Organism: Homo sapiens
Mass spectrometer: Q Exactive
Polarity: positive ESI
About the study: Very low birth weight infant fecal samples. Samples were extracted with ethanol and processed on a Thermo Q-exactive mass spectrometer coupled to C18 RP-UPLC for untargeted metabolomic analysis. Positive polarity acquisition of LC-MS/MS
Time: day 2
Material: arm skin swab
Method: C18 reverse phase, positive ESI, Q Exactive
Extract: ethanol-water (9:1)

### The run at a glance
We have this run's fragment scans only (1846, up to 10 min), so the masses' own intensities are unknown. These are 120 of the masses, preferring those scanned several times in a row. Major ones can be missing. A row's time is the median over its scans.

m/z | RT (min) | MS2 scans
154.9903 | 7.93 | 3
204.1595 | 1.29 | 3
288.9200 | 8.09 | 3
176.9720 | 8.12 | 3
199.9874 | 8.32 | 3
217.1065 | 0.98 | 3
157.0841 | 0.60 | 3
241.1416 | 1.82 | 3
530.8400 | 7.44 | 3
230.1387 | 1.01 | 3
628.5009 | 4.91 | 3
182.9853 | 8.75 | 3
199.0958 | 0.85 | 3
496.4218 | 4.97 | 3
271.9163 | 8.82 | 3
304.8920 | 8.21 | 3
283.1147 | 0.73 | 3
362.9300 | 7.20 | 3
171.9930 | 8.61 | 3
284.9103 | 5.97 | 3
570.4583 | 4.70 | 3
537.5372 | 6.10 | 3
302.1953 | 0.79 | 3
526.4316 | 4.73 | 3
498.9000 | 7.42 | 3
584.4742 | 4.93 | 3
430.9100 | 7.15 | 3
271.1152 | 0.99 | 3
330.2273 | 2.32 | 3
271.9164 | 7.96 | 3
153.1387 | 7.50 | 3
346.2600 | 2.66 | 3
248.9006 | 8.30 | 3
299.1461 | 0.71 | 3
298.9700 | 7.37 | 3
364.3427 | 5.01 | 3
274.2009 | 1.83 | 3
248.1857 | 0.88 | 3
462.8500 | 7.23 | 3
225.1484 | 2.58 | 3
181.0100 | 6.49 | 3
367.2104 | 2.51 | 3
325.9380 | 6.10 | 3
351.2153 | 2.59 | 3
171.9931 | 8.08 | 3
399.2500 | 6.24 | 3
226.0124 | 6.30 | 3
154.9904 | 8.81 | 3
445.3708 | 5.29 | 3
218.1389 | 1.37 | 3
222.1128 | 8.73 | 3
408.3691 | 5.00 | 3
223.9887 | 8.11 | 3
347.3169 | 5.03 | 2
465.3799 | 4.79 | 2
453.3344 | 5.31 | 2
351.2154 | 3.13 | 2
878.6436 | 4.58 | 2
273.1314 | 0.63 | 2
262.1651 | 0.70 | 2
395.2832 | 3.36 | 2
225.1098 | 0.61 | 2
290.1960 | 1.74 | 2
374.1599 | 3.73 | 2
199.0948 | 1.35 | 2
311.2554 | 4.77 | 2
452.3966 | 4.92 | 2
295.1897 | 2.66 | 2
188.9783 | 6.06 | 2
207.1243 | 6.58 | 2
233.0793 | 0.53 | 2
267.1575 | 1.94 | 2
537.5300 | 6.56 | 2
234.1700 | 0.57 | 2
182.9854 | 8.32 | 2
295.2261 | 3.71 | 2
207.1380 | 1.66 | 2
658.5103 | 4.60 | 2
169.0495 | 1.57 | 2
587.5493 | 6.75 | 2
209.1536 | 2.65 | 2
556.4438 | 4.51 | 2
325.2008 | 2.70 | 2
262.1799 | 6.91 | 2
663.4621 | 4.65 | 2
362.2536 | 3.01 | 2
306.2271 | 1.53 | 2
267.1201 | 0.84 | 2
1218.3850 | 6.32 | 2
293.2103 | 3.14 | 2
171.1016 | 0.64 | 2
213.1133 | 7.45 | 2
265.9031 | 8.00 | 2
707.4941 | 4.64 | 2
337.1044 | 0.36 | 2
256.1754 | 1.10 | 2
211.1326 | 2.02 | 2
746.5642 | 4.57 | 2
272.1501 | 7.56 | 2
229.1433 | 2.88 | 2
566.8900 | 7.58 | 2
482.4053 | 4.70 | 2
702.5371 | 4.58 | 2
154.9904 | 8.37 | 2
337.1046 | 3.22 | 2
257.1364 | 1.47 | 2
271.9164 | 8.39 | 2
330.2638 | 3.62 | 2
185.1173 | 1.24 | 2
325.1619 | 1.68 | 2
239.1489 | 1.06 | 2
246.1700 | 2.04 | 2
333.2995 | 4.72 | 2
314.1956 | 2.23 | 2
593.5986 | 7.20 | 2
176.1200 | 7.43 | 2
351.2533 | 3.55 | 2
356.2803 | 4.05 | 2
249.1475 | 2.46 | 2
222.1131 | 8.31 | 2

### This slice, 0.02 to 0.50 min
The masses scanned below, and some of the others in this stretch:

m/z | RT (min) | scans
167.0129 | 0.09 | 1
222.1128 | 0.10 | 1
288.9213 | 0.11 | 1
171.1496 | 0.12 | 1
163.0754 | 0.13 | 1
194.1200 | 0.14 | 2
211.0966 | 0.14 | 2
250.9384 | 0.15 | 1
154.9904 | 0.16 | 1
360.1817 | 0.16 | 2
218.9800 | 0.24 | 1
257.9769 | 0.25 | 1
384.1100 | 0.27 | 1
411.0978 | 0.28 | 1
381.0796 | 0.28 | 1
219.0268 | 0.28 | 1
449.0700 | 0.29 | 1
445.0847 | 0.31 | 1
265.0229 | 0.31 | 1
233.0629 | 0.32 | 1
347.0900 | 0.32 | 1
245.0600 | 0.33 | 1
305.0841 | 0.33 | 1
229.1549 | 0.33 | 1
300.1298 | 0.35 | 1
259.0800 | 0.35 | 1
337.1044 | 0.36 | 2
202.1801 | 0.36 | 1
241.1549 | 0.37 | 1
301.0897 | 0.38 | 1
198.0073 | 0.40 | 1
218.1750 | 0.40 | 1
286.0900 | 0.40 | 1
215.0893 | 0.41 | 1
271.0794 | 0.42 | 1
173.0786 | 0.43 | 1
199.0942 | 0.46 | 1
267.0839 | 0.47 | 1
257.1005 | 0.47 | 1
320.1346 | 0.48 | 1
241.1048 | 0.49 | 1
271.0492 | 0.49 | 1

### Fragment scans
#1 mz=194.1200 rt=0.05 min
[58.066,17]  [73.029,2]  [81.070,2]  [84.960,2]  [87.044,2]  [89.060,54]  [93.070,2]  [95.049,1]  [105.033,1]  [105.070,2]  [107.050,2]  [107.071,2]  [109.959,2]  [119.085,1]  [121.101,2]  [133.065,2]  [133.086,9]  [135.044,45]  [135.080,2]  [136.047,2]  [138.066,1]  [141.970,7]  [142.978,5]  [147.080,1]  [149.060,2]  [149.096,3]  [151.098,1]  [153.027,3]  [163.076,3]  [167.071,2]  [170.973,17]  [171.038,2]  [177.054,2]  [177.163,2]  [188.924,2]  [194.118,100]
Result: Ion C11H16NO2+, likely [M+H]+ of C11H15NO2; structure open. Confidence 0.86.
Peaks: m/z 194.118 C11H16NO2+ precursor; m/z 163.076 C10H11O2+; m/z 149.096 C10H13O+; m/z 149.060 C9H9O2+; m/z 135.080 C9H11O+; m/z 135.044 C8H7O2+; m/z 133.065 C9H9O+; m/z 87.044 C4H7O2+; m/z 58.066 C3H8N+

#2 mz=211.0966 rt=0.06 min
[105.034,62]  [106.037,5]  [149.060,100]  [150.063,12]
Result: [M+H]+ of C11H14O4; a weak lead is 2-(2-Hydroxyethoxy)ethyl benzoate, O=C(OCCOCCO)c1ccccc1 or something close to it. Confidence 0.52. Likely class: Benzene and substituted derivatives.
Possible structures for C11H14O4 [M+H]+ (probability): 2-(2-Hydroxyethoxy)ethyl benzoate, O=C(OCCOCCO)c1ccccc1: 0.44; not listed: 0.56
Peaks: m/z 149.060 C9H9O2+; m/z 105.034 C7H5O+

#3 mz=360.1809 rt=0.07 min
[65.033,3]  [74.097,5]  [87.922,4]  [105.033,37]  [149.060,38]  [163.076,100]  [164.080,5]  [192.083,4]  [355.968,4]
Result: [M+NH4]+ of C20H22O5; best candidate, uncertain: Di(propylene glycol) dibenzoate, CC(COCC(C)OC(=O)c1ccccc1)OC(=O)c1ccccc1. Confidence 0.60. Likely class: Benzene and substituted derivatives.
Possible structures for C20H22O5 [M+NH4]+ (probability): Di(propylene glycol) dibenzoate, CC(COCC(C)OC(=O)c1ccccc1)OC(=O)c1ccccc1: 0.60; 2-(2-benzoyloxypropoxy)propyl benzoate, CC(COC(=O)c1ccccc1)OCC(C)OC(=O)c1ccccc1: 0.14; 2-(1-benzoyloxypropan-2-yloxy)propyl benzoate, CC(COC(=O)c1ccccc1)OC(C)COC(=O)c1ccccc1: 0.06; 3-(3-benzoyloxypropoxy)propyl benzoate, O=C(OCCCOCCCOC(=O)c1ccccc1)c1ccccc1: 0.04; not listed: 0.16
Peaks: m/z 163.076 C10H11O2+; m/z 149.060 C9H9O2+; m/z 105.033 C7H5O+

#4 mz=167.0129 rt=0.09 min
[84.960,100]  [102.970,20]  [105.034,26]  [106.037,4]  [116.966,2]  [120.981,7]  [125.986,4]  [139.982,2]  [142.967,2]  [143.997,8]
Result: Likely inorganic or metal-containing ion. Confidence 0.80.

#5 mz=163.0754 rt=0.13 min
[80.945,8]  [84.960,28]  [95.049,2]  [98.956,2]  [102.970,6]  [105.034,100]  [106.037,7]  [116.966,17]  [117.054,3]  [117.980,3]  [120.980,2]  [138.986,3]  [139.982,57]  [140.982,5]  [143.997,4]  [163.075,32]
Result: Composition C10H11O2+; not identified further. Possibly formed in the source.

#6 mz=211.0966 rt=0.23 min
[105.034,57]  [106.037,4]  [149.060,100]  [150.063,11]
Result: [M+H]+ of C11H14O4; a weak lead is 2-(2-Hydroxyethoxy)ethyl benzoate, O=C(OCCOCCO)c1ccccc1 or something close to it. Confidence 0.52. Likely class: Benzene and substituted derivatives.
Possible structures for C11H14O4 [M+H]+ (probability): 2-(2-Hydroxyethoxy)ethyl benzoate, O=C(OCCOCCO)c1ccccc1: 0.44; not listed: 0.56
Peaks: m/z 149.060 C9H9O2+; m/z 105.034 C7H5O+

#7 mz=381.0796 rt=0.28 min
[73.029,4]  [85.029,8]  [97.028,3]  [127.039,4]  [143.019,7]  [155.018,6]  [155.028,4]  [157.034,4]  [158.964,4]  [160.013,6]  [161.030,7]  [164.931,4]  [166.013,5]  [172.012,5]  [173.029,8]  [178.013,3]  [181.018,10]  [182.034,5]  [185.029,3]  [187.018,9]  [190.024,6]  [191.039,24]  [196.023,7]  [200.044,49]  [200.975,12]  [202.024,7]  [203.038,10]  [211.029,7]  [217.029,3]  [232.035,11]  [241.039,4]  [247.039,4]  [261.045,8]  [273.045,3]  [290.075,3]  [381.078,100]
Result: Tentative composition C12H22KO11+. A better scan would help confirm this. Confidence 0.74.
Peaks: m/z 381.078 C12H22KO11+ precursor; m/z 273.045 C7H13O11+; m/z 261.045 C6H13O11+; m/z 185.029 C4H9O8+; m/z 127.039 C6H7O3+; m/z 97.028 C5H5O2+; m/z 85.029 C4H5O2+; m/z 73.029 C3H5O2+

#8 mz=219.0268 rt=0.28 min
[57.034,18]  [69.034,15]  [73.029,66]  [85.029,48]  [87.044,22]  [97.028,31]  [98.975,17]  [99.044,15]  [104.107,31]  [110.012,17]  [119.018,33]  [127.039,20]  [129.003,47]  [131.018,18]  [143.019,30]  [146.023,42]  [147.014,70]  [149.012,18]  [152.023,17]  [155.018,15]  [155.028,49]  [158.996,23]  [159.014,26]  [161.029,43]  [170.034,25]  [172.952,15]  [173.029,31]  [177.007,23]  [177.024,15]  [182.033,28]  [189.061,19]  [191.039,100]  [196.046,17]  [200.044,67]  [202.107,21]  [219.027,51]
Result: Tentative composition C6H12KO6+. A better scan would help confirm this. Some main peaks are unassigned, so the spectrum may be mixed.

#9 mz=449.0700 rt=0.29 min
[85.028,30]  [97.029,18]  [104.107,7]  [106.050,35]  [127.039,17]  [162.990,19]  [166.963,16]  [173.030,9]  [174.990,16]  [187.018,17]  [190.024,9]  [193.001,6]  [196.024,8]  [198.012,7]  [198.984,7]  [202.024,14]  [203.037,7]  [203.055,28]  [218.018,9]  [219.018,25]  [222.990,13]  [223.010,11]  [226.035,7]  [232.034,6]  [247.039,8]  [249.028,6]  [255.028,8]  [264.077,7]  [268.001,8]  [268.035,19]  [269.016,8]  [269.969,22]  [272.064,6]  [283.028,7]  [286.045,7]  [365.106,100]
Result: Low-mass fragments fit 106.050 C3H8NO3+, 104.107 C5H14NO+, 97.029 C5H5O2+, 85.028 C4H5O2+.

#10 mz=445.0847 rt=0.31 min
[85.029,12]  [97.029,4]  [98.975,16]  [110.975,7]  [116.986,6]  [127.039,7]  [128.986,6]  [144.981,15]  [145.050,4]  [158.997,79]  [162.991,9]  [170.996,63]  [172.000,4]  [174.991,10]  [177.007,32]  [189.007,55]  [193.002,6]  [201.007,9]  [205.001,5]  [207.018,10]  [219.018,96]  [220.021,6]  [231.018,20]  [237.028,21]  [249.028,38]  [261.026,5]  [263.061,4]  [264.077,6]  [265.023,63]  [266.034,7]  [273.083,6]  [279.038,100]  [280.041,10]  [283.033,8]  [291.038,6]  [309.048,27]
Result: Precursor loses C6H12O6 to 265.023. Low-mass fragments fit 85.029 C4H5O2+. Formula candidates: C16H21N4O7S2+, score 0.15.

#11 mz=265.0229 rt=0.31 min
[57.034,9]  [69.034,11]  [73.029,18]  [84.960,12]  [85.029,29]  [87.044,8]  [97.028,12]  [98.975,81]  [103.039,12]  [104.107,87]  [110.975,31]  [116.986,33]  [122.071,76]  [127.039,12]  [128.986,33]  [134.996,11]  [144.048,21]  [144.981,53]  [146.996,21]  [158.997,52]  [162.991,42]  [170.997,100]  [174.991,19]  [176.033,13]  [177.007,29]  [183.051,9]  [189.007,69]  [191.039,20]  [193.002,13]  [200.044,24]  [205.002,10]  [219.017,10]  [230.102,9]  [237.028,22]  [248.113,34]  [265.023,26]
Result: Probably not a sample metabolite as such: calcium adduct ion, CaC7H13O8+. A better scan would help confirm this. Confidence 0.95.

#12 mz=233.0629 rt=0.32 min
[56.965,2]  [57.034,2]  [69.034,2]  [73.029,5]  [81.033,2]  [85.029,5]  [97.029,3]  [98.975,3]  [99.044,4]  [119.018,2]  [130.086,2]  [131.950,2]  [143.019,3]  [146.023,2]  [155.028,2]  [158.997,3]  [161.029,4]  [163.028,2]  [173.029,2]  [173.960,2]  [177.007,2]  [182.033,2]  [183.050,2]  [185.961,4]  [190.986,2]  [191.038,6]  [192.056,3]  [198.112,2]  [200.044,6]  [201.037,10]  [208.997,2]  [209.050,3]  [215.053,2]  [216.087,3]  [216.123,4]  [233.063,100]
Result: Composition C7H14NaO7+; not identified further. A better scan would help confirm this.

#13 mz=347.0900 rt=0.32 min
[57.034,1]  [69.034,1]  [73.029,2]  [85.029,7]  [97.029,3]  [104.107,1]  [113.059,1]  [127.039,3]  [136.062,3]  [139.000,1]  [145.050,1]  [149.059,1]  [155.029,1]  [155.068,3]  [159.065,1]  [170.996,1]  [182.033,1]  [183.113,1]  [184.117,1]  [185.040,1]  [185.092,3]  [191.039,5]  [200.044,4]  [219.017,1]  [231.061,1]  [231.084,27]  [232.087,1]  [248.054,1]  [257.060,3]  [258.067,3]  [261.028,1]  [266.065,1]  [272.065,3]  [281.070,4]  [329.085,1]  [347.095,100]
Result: Low-mass fragments fit 85.029 C4H5O2+, 73.029 C3H5O2+.

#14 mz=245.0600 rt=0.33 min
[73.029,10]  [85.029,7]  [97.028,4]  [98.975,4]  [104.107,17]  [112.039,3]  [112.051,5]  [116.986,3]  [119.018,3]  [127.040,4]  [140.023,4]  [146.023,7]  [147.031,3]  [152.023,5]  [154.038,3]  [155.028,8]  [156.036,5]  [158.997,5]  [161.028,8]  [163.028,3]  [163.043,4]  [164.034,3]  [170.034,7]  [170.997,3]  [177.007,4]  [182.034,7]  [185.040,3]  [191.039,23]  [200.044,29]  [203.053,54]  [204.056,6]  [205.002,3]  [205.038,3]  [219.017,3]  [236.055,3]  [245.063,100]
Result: Low-mass fragments fit 127.040 C6H7O3+, 112.039 C5H6NO2+, 85.029 C4H5O2+, 73.029 C3H5O2+.

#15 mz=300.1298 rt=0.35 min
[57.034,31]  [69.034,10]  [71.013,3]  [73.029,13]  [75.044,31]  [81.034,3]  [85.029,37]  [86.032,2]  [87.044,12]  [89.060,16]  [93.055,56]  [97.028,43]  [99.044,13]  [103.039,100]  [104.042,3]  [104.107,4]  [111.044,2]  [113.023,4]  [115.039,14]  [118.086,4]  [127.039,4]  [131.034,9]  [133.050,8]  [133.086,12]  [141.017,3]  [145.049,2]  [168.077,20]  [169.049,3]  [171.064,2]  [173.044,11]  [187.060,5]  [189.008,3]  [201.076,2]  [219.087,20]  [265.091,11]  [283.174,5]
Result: Ion C10H22NO9+, likely [M+NH4]+ of C10H18O9; structure open. Confidence 0.96.
Peaks: m/z 265.091 C10H17O8+; m/z 219.087 C9H15O6+; m/z 187.060 C8H11O5+; m/z 173.044 C7H9O5+; m/z 133.086 C6H13O3+; m/z 133.050 C5H9O4+; m/z 131.034 C5H7O4+; m/z 115.039 C5H7O3+; m/z 103.039 C4H7O3+; m/z 99.044 C5H7O2+; m/z 97.028 C5H5O2+; m/z 93.055 C3H9O3+; m/z 89.060 C4H9O2+; m/z 87.044 C4H7O2+; m/z 85.029 C4H5O2+; m/z 75.044 C3H7O2+; m/z 73.029 C3H5O2+; m/z 69.034 C4H5O+; m/z 57.034 C3H5O+

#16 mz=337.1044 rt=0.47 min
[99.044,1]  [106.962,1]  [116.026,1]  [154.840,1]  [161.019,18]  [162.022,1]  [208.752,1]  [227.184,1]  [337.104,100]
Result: Tentative composition C18H18NaO5+. A better scan would help confirm this.

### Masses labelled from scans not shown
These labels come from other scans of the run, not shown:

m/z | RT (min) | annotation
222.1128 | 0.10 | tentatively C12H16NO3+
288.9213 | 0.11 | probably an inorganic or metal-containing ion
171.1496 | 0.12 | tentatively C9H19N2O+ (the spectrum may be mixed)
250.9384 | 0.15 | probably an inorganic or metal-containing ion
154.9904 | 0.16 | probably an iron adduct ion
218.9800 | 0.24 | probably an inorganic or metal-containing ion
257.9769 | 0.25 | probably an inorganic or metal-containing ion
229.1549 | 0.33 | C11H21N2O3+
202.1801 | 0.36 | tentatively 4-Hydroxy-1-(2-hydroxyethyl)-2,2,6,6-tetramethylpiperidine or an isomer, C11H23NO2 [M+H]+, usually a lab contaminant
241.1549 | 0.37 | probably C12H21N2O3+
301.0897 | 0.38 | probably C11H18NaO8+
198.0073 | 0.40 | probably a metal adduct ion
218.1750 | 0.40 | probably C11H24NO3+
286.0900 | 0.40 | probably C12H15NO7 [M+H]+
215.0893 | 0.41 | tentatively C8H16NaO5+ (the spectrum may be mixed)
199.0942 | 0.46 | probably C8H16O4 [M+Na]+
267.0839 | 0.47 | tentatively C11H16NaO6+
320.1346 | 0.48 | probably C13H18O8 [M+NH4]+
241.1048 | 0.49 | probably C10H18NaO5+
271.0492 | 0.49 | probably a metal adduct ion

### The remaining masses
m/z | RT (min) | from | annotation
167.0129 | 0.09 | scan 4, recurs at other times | probably an inorganic or metal-containing ion (perhaps background, or a peak's tail)
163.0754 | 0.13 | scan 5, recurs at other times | probably C10H11O2+ (perhaps background, or a peak's tail)
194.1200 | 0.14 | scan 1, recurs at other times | probably C11H15NO2 [M+H]+ (perhaps background, or a peak's tail)
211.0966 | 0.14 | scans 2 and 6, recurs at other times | tentatively 2-(2-Hydroxyethoxy)ethyl benzoate or an isomer, C11H14O4 [M+H]+, usually a lab contaminant (perhaps background, or a peak's tail)
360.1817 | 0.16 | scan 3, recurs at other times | tentatively Di(propylene glycol) dibenzoate, C20H22O5 [M+NH4]+, usually a lab contaminant (perhaps background, or a peak's tail)
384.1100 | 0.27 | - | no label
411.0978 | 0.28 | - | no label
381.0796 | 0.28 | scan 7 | tentatively C12H22KO11+
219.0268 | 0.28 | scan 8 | tentatively C6H12KO6+ (the spectrum may be mixed)
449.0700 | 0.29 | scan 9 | no label
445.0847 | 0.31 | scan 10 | no label
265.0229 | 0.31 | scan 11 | probably a calcium adduct ion
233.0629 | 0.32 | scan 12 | probably C7H14NaO7+
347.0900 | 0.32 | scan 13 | no label
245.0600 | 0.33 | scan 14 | no label
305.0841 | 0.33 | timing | probably [M+Na]+ of the molecule that gives 300.1298 (C10H18O9)
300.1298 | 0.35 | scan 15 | probably C10H18O9 [M+NH4]+
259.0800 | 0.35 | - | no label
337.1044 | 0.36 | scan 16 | tentatively C18H18NaO5+
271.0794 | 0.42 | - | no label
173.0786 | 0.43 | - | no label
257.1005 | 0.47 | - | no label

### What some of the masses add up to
- At 0.35 min, 2 masses probably come from one molecule, C10H18O9: 300.1298 [M+NH4]+ and 305.0841 [M+Na]+.